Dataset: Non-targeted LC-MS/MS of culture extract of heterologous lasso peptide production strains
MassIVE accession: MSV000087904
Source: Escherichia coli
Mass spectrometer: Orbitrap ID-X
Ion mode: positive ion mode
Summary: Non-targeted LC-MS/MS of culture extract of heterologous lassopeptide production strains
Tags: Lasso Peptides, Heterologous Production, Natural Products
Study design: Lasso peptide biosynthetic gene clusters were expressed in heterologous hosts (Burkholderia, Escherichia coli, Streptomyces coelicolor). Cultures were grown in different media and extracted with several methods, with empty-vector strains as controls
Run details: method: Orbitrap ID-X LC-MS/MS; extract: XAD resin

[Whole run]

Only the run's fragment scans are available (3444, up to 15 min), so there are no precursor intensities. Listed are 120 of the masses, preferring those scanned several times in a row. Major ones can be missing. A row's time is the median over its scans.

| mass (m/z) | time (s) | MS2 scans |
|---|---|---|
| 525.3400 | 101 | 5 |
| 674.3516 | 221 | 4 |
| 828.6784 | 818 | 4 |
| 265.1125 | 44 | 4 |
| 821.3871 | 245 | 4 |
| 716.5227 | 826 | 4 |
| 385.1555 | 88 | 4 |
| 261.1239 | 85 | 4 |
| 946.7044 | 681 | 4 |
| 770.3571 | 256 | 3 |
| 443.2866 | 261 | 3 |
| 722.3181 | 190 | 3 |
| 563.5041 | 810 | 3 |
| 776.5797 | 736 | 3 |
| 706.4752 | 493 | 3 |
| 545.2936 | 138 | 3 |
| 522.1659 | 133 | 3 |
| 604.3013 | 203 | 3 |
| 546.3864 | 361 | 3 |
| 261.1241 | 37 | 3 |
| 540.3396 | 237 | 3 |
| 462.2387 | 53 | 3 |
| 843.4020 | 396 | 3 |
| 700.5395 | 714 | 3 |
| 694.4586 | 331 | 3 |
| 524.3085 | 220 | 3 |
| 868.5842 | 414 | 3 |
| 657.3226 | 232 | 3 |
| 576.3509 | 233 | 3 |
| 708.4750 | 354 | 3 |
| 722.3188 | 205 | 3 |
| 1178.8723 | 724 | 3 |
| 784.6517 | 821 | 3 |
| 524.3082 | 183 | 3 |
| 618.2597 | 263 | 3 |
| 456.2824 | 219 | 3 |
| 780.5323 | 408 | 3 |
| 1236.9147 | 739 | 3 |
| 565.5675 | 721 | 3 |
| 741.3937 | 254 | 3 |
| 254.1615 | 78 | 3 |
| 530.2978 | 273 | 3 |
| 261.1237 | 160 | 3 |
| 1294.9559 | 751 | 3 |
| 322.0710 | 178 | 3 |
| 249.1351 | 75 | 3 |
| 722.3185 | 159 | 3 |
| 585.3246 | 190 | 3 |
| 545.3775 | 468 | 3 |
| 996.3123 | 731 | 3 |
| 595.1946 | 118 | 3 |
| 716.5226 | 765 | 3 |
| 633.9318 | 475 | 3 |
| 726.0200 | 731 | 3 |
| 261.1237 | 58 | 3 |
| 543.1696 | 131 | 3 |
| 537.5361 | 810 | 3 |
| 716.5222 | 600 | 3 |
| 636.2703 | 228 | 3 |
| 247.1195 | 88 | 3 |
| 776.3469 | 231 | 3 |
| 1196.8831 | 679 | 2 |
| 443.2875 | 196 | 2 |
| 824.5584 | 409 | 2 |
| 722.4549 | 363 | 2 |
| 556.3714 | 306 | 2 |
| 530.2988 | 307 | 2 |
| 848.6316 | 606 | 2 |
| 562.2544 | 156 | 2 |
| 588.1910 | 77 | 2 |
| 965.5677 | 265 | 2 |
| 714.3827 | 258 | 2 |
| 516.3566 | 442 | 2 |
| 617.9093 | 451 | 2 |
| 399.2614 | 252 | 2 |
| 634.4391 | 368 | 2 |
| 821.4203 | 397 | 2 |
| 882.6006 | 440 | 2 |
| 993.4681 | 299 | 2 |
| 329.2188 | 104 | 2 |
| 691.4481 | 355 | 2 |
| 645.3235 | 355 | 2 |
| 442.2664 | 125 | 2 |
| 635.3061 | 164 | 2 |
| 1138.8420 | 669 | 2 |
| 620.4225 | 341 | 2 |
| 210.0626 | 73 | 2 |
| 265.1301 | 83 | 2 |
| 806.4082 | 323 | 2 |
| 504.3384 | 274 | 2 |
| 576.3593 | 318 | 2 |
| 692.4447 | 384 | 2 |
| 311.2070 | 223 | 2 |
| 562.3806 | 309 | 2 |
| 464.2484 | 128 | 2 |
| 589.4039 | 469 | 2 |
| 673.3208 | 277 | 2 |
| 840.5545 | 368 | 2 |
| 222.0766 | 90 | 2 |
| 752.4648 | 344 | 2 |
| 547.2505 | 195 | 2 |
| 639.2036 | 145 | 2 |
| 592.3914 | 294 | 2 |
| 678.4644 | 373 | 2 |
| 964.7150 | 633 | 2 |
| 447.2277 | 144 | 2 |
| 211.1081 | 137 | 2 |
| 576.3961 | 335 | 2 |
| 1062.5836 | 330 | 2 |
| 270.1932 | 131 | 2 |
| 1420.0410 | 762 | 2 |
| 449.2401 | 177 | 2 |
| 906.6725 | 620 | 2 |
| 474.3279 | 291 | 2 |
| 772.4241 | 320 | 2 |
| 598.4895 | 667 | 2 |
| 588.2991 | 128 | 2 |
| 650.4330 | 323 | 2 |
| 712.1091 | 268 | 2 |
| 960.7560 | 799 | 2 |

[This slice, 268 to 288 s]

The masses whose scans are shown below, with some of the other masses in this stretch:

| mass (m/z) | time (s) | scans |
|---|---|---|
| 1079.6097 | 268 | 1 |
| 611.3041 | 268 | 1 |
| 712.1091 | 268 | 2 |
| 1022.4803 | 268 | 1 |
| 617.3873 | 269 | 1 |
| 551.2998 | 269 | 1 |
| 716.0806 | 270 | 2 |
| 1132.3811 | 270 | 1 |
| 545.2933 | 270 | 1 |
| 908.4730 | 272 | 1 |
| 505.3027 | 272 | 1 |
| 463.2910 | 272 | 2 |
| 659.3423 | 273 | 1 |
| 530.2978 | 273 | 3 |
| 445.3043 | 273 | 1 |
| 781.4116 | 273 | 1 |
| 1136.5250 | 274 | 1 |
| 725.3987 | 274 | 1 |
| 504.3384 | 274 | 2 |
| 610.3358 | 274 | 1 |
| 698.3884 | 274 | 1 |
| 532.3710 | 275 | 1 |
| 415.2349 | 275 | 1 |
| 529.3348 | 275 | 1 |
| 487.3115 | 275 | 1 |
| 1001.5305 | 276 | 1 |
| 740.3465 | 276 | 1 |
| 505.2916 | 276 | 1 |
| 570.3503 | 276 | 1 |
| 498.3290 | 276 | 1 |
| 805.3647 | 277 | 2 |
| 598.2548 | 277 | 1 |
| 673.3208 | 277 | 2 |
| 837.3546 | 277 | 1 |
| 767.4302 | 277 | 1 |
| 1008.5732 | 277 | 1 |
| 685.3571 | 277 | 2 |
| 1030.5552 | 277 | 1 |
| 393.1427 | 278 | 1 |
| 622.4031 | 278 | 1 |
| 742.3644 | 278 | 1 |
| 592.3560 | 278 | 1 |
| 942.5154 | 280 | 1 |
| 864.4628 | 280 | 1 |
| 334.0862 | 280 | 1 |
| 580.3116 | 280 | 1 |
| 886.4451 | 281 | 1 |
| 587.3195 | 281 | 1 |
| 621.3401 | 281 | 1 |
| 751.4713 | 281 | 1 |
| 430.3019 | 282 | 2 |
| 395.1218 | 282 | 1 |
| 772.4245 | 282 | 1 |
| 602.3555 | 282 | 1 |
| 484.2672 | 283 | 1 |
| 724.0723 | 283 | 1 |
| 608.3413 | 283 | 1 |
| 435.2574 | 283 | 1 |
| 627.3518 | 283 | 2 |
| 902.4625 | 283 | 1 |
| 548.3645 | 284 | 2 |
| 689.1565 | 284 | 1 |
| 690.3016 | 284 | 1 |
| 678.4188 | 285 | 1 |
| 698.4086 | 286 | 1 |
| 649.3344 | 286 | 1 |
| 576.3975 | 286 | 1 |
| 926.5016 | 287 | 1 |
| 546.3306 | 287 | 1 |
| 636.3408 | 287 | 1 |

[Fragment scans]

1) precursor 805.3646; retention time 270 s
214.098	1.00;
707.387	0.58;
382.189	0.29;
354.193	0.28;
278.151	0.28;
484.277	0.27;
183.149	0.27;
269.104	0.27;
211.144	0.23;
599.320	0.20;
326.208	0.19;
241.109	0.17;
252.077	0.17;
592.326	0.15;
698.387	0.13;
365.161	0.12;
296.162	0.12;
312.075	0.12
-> Losses from the precursor: H3PO4 to 707.387. No confident formula. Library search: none.

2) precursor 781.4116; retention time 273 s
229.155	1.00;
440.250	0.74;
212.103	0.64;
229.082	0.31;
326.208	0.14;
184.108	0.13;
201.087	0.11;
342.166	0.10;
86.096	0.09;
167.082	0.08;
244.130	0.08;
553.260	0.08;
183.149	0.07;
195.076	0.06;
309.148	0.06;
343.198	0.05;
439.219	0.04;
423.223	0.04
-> Fragments with one fitting formula: 167.082 C8H11N2O2+, 86.096 C5H12N+. No confident formula. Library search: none.

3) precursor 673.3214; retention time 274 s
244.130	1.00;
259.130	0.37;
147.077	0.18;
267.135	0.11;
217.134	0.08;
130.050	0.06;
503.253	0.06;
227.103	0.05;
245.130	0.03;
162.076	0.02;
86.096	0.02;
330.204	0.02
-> Fragments with one fitting formula: 147.077 C5H11N2O3+, 130.050 C5H8NO3+. No confident formula. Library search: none.

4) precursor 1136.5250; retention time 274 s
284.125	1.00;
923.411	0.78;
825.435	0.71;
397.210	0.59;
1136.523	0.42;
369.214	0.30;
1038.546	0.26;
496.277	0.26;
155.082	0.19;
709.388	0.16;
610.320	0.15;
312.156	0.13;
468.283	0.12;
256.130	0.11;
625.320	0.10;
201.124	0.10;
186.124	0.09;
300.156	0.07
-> Losses from the precursor: H3PO4 to 1038.546. Fragments with one fitting formula: 155.082 C7H11N2O2+. No confident formula. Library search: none.

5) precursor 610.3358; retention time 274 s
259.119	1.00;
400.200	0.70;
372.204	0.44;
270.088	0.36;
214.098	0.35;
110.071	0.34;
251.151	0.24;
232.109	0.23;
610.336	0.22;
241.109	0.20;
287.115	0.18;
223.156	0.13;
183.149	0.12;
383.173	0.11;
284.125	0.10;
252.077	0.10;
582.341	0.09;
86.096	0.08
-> Ion C31H44N7O6+, likely [M+H]+ of C31H43N7O6; structure open.
Peak formulas, by exact mass: 86.096 C5H12N+ | 110.071 C5H8N3+ | 183.149 C10H19N2O+ | 214.098 C12H12N3O+ | 223.156 C11H19N4O+ | 232.109 C12H14N3O2+ | 241.109 C13H13N4O+ | 251.151 C12H19N4O2+ | 252.077 C14H10N3O2+ | 259.119 C13H15N4O2+ | 270.088 C14H12N3O3+ | 287.115 C14H15N4O3+ | 582.341 C30H44N7O5+ (loss of CO) | 610.336 precursor

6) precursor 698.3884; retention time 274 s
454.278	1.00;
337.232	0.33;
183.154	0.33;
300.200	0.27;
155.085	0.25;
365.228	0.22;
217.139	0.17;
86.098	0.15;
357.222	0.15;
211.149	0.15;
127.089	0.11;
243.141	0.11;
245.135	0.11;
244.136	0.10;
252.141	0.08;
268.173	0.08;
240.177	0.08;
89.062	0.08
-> Tentative composition C35H52N7O8+.
Chance of each structure for C35H51N7O8 [M+H]+: CCC(C)C(NC(=O)C1CCCN1C(=O)CNC(=O)C1CCCN1C(=O)C(Cc1ccccc1)NC(=O)C1CCCN1)C(=O)NC(C)C(=O)O (in silico), p=9% | CC(C)CC(NC(=O)C1CCCN1C(=O)CNC(=O)C1CCCN1C(=O)C(Cc1ccccc1)NC(=O)C1CCCN1)C(=O)NC(C)C(=O)O (in silico), p=5% | something else, p=86%
Peak formulas, by exact mass: 155.085 C12H11+ | 245.135 C8H17N6O3+ | 268.173 C7H22N7O4+ | 300.200 C8H26N7O5+ | 337.232 C15H33N2O6+

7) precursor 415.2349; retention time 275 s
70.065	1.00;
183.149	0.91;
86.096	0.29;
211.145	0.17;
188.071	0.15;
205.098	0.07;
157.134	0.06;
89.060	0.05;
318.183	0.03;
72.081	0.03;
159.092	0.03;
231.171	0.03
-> Ion C22H31N4O4+, likely [M+H]+ of C22H30N4O4; structure open.
Chance of each structure for C22H30N4O4 [M+H]+: CC(C)CC(NC(=O)C1CCCN1)C(=O)NC(Cc1c[nH]c2ccccc12)C(=O)O, p=23% | CCC(C)C(NC(=O)C1CCCN1)C(=O)NC(Cc1c[nH]c2ccccc12)C(=O)O, p=10% | something else, p=67%
Peak formulas, by exact mass: 70.065 C4H8N+ | 86.096 C5H12N+ | 157.134 C8H17N2O+ | 183.149 C10H19N2O+ | 188.071 C11H10NO2+ | 205.098 C11H13N2O2+ | 211.145 C11H19N2O2+

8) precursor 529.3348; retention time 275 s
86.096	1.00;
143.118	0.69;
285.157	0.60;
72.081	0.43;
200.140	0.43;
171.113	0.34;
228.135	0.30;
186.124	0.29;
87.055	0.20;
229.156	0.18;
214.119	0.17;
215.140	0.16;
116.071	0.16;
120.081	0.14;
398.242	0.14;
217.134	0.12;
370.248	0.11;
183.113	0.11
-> Ion C24H45N6O7+, likely [M+H]+ of C24H44N6O7; structure open.
Peak formulas, by exact mass: 72.081 C4H10N+ | 86.096 C5H12N+ | 87.055 C3H7N2O+ | 116.071 C5H10NO2+ | 120.081 C8H10N+ | 143.118 C7H15N2O+ | 171.113 C8H15N2O2+ | 183.113 C9H15N2O2+ | 186.124 C8H16N3O2+ | 200.140 C9H18N3O2+ | 214.119 C9H16N3O3+ | 215.140 C10H19N2O3+ | 217.134 C13H17N2O+ | 228.135 C10H18N3O3+ | 229.156 C11H21N2O3+ | 370.248 C22H32N3O2+

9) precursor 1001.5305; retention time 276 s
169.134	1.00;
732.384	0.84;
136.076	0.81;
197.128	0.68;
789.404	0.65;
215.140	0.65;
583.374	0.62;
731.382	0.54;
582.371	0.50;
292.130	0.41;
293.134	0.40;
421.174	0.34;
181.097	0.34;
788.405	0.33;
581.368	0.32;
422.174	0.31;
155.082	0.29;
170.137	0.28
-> Tentative composition C47H73N10O14+.
Peak formulas, by exact mass: 136.076 C8H10NO+ | 155.082 C7H11N2O2+ | 169.134 C9H17N2O+ | 181.097 C9H13N2O2+ | 197.128 C10H17N2O2+ | 215.140 C10H19N2O3+

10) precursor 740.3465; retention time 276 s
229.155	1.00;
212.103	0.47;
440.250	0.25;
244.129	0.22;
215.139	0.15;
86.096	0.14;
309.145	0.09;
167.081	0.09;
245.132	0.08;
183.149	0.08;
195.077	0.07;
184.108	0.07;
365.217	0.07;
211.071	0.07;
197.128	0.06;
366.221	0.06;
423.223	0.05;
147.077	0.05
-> Fragments with one fitting formula: 147.077 C5H11N2O3+, 86.096 C5H12N+. Formula candidates: C31H54N3O17+, score 0.13. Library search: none.

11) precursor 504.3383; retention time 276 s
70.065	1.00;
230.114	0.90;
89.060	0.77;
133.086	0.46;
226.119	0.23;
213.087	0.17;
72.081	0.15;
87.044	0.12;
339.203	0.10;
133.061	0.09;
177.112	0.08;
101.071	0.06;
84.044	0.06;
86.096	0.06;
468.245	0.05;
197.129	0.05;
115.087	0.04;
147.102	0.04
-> The ion is C22H50NO11+. Class: Organooxygen compounds. A better scan would help confirm this.
Peak formulas, by exact mass: 87.044 C4H7O2+ | 89.060 C4H9O2+ | 147.102 C7H15O3+ | 177.112 C8H17O4+ | 226.119 C12H18O4+•

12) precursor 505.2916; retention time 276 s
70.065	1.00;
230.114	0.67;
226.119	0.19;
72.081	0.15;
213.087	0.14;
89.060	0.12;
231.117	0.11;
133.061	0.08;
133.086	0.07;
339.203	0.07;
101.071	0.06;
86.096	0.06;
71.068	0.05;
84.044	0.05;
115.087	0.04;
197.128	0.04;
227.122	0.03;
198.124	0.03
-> Fragments with one fitting formula: 101.071 C4H9N2O+, 89.060 C4H9O2+, 86.096 C5H12N+, 84.044 C4H6NO+, 72.081 C4H10N+, 70.065 C4H8N+. Formula candidates: C27H41N2O7+, score 0.43. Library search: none.

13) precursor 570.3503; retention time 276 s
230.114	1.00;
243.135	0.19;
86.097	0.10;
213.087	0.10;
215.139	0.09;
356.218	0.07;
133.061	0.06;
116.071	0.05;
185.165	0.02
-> Ion C27H48N5O8+, likely [M+H]+ of C27H47N5O8; structure open. A better scan would help confirm this.
Peak formulas, by exact mass: 86.097 C5H12N+ | 116.071 C5H10NO2+ | 133.061 C4H9N2O3+ | 213.087 C9H13N2O4+ | 215.139 C10H19N2O3+ | 230.114 C9H16N3O4+ | 243.135 C11H19N2O4+ | 356.218 C17H30N3O5+

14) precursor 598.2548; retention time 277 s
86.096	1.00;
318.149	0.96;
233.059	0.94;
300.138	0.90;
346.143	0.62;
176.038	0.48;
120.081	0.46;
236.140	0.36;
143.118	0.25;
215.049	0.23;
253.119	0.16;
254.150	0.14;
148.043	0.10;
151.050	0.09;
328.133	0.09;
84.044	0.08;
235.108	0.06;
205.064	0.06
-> Fragments with one fitting formula: 143.118 C7H15N2O+, 120.081 C8H10N+, 86.096 C5H12N+, 84.044 C4H6NO+. No confident formula. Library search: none.

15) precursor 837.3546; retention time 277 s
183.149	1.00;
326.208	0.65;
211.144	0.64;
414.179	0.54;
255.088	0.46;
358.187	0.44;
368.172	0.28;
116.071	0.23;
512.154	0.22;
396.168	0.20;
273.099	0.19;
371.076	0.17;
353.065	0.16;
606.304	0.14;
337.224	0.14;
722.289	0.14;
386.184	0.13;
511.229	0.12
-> Fragments with one fitting formula: 116.071 C5H10NO2+. No confident formula. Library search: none.

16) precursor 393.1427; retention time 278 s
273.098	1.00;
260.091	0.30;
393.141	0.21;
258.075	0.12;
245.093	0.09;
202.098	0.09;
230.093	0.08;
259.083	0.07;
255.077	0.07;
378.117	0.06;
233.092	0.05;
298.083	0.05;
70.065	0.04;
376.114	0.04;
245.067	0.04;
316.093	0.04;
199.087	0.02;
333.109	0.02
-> Ion C17H21N4O7+, likely [M+H]+ of C17H20N4O7; structure open. Class: Pteridines and derivatives.
Chance of each structure for C17H20N4O7 [M+H]+: Cc1cc2nc3c(=O)[nH]c(=O)nc-3n(CC(O)C(O)C(O)CO)c2cc1CO, p=18% | COc1cc2c(cc1C)nc1c(=O)[nH]c(=O)nc-1n2CC(O)C(O)C(O)CO, p=14% | Cc1cc2n(CC(O)C(O)C(O)CO)c3[nH]c(=O)[nH]c(=O)c3nc-2c(=O)c1C, p=8% | Cc1cc2c(cc1C)N(CC(O)C(O)C(O)CO)C1=NC(=O)[NH+]([O-])C(=O)C1=N2, p=5% | something else, p=55%
Peak formulas, by exact mass: 70.065 C4H8N+ | 202.098 C11H12N3O+ (loss of C6H9NO6) | 230.093 C12H12N3O2+ (loss of C5H9NO5) | 233.092 C12H13N2O3+ (loss of C5H8N2O4) | 245.093 C13H13N2O3+ (loss of C4H8N2O4) | 255.077 C14H11N2O3+ (loss of C3H10N2O4) | 259.083 C12H11N4O3+ (loss of C5H10O4) | 273.098 C13H13N4O3+ (loss of C4H8O4) | 298.083 C15H12N3O4+ | 376.114 C17H18N3O7+ (loss of NH3) | 393.141 precursor

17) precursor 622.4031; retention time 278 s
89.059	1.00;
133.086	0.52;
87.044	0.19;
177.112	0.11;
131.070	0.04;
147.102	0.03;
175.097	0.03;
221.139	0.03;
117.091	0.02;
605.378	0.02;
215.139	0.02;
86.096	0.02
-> Ion C27H60NO14+, likely [M+NH4]+ of C27H56O14; structure open. Class: Organooxygen compounds.
Peak formulas, by exact mass: 87.044 C4H7O2+ | 89.059 C4H9O2+ | 131.070 C6H11O3+ | 177.112 C8H17O4+

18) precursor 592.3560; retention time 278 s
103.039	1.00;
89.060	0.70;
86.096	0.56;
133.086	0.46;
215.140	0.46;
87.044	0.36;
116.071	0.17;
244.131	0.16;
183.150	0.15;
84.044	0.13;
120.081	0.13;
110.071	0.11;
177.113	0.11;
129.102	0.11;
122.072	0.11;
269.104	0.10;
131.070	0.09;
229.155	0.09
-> The ion is C25H54NO14+. A better scan would help confirm this.
Peak formulas, by exact mass: 87.044 C4H7O2+ | 89.060 C4H9O2+ | 103.039 C4H7O3+ | 122.072 C8H10O+• | 131.070 C6H11O3+ | 177.113 C8H17O4+ | 269.104 C16H15NO3+•

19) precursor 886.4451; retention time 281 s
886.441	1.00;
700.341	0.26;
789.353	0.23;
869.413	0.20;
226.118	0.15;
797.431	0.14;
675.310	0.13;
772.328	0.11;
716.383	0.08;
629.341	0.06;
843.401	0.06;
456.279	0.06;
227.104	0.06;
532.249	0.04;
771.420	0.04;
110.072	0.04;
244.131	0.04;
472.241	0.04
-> Tentative composition C43H61N9NaO10+. This ion alone may not settle the call.
Peak formulas, by exact mass: 110.072 C5H8N3+ | 226.118 C10H16N3O3+ | 772.328 C37H47N7NaO10+ (loss of C6H14N2) | 843.401 C41H56N8NaO10+ (loss of C2H5N) | 869.413 C43H58N8NaO10+ (loss of NH3) | 886.441 precursor

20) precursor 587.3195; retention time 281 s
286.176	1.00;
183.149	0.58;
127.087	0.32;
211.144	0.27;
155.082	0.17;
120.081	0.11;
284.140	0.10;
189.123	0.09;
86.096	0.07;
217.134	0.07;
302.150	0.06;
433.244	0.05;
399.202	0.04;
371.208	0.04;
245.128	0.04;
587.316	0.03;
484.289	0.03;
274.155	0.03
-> Ion C29H43N6O7+, likely [M+H]+ of C29H42N6O7; structure open. Class: Polypeptides.
Chance of each structure for C29H42N6O7 [M+H]+: CC(C)CC(NC(=O)C1CCCN1C(=O)C(Cc1ccccc1)NC(=O)C1CCCN1C(=O)CN)C(=O)NCC(=O)O (in silico), p=13% | CCC(C)C(NC(=O)C1CCCN1C(=O)C(Cc1ccccc1)NC(=O)C1CCCN1C(=O)CN)C(=O)NCC(=O)O (in silico), p=6% | something else, p=81%
Peak formulas, by exact mass: 86.096 C5H12N+ | 120.081 C8H10N+ | 127.087 C6H11N2O+ | 155.082 C7H11N2O2+ | 183.149 C10H19N2O+ | 189.123 C8H17N2O3+ | 211.144 C11H19N2O2+ | 217.134 C13H17N2O+ | 284.140 C16H18N3O2+ | 286.176 C13H24N3O4+ | 302.150 C16H20N3O3+ | 399.202 C21H27N4O4+ (loss of C8H16N2O3) | 433.244 C22H33N4O5+ (loss of C7H10N2O2) | 587.316 precursor

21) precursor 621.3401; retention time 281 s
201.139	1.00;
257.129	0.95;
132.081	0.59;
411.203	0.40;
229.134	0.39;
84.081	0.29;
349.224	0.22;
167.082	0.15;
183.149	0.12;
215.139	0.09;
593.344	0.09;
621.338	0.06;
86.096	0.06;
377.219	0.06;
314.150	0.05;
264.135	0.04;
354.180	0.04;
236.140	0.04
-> Ion C33H45N6O6+, likely [M+H]+ of C33H44N6O6; structure open. Class: Carboxylic acids and derivatives.
Peak formulas, by exact mass: 84.081 C5H10N+ | 86.096 C5H12N+ | 132.081 C9H10N+ | 167.082 C8H11N2O2+ | 183.149 C10H19N2O+ | 201.139 C13H17N2+ | 215.139 C10H19N2O3+ | 229.134 C14H17N2O+ | 257.129 C15H17N2O2+ | 264.135 C13H18N3O3+ | 314.150 C17H20N3O3+ | 349.224 C18H29N4O3+ | 377.219 C19H29N4O4+ | 411.203 C22H27N4O4+ | 593.344 C32H45N6O5+ (loss of CO) | 621.338 precursor

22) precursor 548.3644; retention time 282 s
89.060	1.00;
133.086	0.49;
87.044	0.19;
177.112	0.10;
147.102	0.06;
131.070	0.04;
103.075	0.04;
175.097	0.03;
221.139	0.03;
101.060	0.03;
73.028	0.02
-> Ion C24H54NO12+, likely [M+NH4]+ of C24H50O12; structure open. Class: Organooxygen compounds.
Chance of each structure for C24H50O12 [M+NH4]+: CCOCCOCCOCCOCCOCCOCCOCCOCCOCCOCCOCCO (in silico), p=13% | something else, p=87%
Peak formulas, by exact mass: 87.044 C4H7O2+ | 89.060 C4H9O2+ | 131.070 C6H11O3+ | 147.102 C7H15O3+ | 177.112 C8H17O4+

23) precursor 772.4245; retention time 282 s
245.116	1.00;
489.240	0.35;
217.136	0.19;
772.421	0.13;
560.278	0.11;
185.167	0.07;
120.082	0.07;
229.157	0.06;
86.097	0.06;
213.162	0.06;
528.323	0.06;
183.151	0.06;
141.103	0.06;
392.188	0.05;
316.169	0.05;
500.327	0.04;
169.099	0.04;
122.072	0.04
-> Ion C38H58N7O10+, likely [M+H]+ of C38H57N7O10; structure open.
Peak formulas, by exact mass: 86.097 C5H12N+ | 120.082 C8H10N+ | 141.103 C7H13N2O+ | 316.169 C22H22NO+ | 489.240 C29H33N2O5+ | 772.421 precursor

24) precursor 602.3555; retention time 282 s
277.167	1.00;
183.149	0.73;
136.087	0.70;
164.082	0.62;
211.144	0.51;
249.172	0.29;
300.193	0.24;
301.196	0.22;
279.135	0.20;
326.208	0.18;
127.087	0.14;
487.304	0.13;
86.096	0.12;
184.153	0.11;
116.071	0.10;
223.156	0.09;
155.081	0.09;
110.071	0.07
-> Fragments with one fitting formula: 155.081 C7H11N2O2+, 136.087 C7H10N3+, 127.087 C6H11N2O+, 116.071 C5H10NO2+, 110.071 C5H8N3+, 86.096 C5H12N+. No confident formula. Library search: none.

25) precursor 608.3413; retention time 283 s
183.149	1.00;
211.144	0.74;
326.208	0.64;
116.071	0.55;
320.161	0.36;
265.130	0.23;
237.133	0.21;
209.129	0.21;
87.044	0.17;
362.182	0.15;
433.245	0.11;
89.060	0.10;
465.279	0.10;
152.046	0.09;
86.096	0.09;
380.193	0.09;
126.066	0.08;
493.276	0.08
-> Ion C28H46N7O8+, likely [M+H]+ of C28H45N7O8; structure open.
Peak formulas, by exact mass: 86.096 C5H12N+ | 87.044 C4H7O2+ | 116.071 C5H10NO2+ | 126.066 C5H8N3O+ | 152.046 C6H6N3O2+ | 183.149 C10H19N2O+ | 209.129 C11H17N2O2+ | 211.144 C11H19N2O2+ | 237.133 C10H21O6+ | 265.130 C12H17N4O3+ | 380.193 C17H26N5O5+ | 433.245 C22H33N4O5+ (loss of C6H13N3O3) | 493.276 C23H37N6O6+ (loss of C5H9NO2)

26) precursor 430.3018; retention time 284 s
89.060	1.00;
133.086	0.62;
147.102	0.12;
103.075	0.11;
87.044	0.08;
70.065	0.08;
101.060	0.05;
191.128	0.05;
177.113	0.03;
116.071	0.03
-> Ion C19H44NO9+, likely [M+NH4]+ of C19H40O9; structure open. Class: Organooxygen compounds.
Peak formulas, by exact mass: 87.044 C4H7O2+ | 89.060 C4H9O2+ | 101.060 C5H9O2+ | 103.075 C5H11O2+ | 147.102 C7H15O3+ | 191.128 C9H19O4+

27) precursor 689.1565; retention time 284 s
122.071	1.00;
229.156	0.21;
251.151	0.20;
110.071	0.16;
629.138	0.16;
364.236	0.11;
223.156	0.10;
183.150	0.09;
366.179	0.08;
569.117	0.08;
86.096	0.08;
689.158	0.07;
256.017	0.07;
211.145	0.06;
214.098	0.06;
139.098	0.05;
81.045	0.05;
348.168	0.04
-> Fragments with one fitting formula: 139.098 C6H11N4+, 122.071 C6H8N3+, 110.071 C5H8N3+, 86.096 C5H12N+, 81.045 C4H5N2+. Formula candidates: C22H34N4O19P+, score 0.27. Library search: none.

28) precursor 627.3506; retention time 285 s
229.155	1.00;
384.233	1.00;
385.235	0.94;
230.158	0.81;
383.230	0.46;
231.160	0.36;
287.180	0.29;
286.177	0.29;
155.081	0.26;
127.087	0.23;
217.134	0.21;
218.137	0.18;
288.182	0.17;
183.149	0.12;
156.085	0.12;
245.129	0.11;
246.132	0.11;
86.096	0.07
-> Ion C32H47N6O7+, likely [M+H]+ of C32H46N6O7; structure open. Class: Polypeptides.
Chance of each structure for C32H46N6O7 [M+H]+: Isoleucine, L-prolyl-phenylalanyl-prolylglycyl-prolyl-, CCC(C)C(NC(=O)C1CCCN1C(=O)CNC(=O)C1CCCN1C(=O)C(Cc1ccccc1)NC(=O)C1CCCN1)C(=O)O, p=50% | something else, p=50%
Peak formulas, by exact mass: 86.096 C5H12N+ | 127.087 C6H11N2O+ | 155.081 C7H11N2O2+ | 183.149 C10H19N2O+ | 217.134 C13H17N2O+ | 229.155 C11H21N2O3+ | 245.129 C14H17N2O2+ | 286.177 C13H24N3O4+ | 287.180 C22H23+ | 288.182 C15H22N5O+ | 383.230 C18H31N4O5+ | 384.233 C27H30NO+

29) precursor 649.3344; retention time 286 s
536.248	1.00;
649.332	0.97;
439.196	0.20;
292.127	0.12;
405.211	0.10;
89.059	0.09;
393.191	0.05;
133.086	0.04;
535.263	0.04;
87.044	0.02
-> Appears at about the same time as scan 28, and together they fit one molecule, C32H46N6O7, as [M+H]+ there and [M+Na]+ here. Tentatively Isoleucine, L-prolyl-phenylalanyl-prolylglycyl-prolyl-, CCC(C)C(NC(=O)C1CCCN1C(=O)CNC(=O)C1CCCN1C(=O)C(Cc1ccccc1)NC(=O)C1CCCN1)C(=O)O or a related isomer (C32H46N6O7, [M+Na]+).
Peak formulas, by exact mass: 292.127 C12H19N3NaO4+ | 536.248 C26H35N5NaO6+ (loss of C6H11NO) | 649.332 precursor

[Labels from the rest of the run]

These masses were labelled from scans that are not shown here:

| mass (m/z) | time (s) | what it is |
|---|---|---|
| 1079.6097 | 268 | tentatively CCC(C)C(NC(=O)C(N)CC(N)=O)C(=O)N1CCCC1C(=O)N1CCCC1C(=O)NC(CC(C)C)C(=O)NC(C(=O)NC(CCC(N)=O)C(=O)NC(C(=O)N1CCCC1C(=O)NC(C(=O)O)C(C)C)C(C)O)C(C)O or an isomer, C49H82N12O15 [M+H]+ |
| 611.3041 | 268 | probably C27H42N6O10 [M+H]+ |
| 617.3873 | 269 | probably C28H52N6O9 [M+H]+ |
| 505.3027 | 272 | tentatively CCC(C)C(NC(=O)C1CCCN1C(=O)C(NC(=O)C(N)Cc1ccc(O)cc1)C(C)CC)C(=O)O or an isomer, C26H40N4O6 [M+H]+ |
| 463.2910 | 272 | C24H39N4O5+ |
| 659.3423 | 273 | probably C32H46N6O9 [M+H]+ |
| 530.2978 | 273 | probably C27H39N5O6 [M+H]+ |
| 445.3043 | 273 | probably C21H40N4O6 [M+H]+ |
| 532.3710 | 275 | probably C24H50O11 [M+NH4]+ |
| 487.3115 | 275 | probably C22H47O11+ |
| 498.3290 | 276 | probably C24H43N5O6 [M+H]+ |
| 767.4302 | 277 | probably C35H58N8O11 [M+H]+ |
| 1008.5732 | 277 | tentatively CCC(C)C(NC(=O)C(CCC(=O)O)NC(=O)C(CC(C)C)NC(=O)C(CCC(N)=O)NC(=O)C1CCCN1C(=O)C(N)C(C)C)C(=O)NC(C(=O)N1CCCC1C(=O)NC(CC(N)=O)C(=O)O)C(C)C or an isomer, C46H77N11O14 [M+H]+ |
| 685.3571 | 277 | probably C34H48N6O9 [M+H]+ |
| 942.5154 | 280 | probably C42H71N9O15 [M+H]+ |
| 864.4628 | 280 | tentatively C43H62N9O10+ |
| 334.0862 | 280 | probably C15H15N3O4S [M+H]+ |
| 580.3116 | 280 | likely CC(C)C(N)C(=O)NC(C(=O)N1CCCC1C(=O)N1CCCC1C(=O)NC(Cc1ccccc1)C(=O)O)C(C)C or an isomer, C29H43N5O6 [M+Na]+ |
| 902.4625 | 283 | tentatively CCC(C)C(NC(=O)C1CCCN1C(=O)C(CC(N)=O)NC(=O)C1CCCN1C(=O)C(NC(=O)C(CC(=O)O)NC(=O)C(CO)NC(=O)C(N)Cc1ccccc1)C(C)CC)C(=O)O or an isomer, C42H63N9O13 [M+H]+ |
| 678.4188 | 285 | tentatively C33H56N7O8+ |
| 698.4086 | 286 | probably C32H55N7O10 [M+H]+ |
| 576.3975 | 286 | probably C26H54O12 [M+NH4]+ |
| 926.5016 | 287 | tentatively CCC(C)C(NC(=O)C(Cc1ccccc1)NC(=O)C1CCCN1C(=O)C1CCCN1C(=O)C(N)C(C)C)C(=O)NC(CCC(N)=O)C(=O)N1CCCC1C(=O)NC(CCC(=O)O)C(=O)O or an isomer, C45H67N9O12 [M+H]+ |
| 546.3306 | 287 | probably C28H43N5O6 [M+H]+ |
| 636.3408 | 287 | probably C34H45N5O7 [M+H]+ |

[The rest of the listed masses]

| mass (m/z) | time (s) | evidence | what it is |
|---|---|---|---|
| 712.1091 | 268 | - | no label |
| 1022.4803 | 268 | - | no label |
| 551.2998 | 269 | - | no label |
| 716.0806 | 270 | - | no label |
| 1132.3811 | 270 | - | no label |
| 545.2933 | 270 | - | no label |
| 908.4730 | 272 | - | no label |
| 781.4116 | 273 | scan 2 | no label |
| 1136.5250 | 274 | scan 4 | no label |
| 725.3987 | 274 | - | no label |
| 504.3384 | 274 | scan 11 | probably C22H50NO11+, in a PEG-type series, so probably a contaminant |
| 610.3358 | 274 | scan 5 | probably C31H43N7O6 [M+H]+ |
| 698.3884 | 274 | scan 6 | tentatively C35H52N7O8+ |
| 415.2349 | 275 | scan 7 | probably C22H30N4O4 [M+H]+ |
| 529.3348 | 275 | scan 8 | probably C24H44N6O7 [M+H]+ |
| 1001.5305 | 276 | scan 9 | tentatively C47H73N10O14+ |
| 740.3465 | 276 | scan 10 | no label |
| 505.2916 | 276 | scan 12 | no label |
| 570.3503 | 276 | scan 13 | probably C27H47N5O8 [M+H]+ |
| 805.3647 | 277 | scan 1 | no label |
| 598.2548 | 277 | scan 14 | no label |
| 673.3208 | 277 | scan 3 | no label |
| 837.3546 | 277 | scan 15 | no label |
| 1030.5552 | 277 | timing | probably [M+Na]+ of the molecule that gives 1008.5732 (C46H77N11O14) |
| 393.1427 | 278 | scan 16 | probably C17H20N4O7 [M+H]+ |
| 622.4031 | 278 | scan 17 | probably C27H56O14 [M+NH4]+ |
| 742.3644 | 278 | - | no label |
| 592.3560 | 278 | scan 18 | probably C25H54NO14+ |
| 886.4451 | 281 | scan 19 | tentatively C43H61N9NaO10+ |
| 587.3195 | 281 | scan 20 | probably C29H42N6O7 [M+H]+ |
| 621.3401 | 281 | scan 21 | probably C33H44N6O6 [M+H]+ |
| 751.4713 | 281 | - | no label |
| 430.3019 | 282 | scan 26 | probably C19H40O9 [M+NH4]+, in a PEG-type series, so probably a contaminant |
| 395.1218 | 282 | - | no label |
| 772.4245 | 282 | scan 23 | probably C38H57N7O10 [M+H]+ |
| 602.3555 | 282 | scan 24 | no label |
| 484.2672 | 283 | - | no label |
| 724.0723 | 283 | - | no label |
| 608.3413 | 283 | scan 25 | probably C28H45N7O8 [M+H]+ |
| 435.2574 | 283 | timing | probably [M+Na]+ of the molecule that gives 430.3019 (C19H40O9), in a PEG-type series, so probably a contaminant |
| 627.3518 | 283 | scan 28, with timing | probably [M+H]+ of the molecule that gives 649.3344 (C32H46N6O7) |
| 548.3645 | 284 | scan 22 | probably C24H50O12 [M+NH4]+, in a PEG-type series, so probably a contaminant |
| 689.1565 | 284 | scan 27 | no label |
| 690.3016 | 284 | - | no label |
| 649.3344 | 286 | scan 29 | tentatively Isoleucine, L-prolyl-phenylalanyl-prolylglycyl-prolyl- or an isomer, C32H46N6O7 [M+Na]+ |

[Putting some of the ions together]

- At 277 s, 2 masses probably come from one molecule, tentatively CCC(C)C(NC(=O)C(CCC(=O)O)NC(=O)C(CC(C)C)NC(=O)C(CCC(N)=O)NC(=O)C1CCCN1C(=O)C(N)C(C)C)C(=O)NC(C(=O)N1CCCC1C(=O)NC(CC(N)=O)C(=O)O)C(C)C or an isomer (C46H77N11O14): 1008.5732 [M+H]+ and 1030.5552 [M+Na]+.
- At 282 s, 2 masses probably come from one molecule, C19H40O9, in a PEG-type series, so probably a contaminant: 430.3019 [M+NH4]+ and 435.2574 [M+Na]+.
- At 286 s, 2 masses probably come from one molecule, tentatively Isoleucine, L-prolyl-phenylalanyl-prolylglycyl-prolyl- or an isomer (C32H46N6O7): 649.3344 [M+Na]+ and 627.3518 [M+H]+.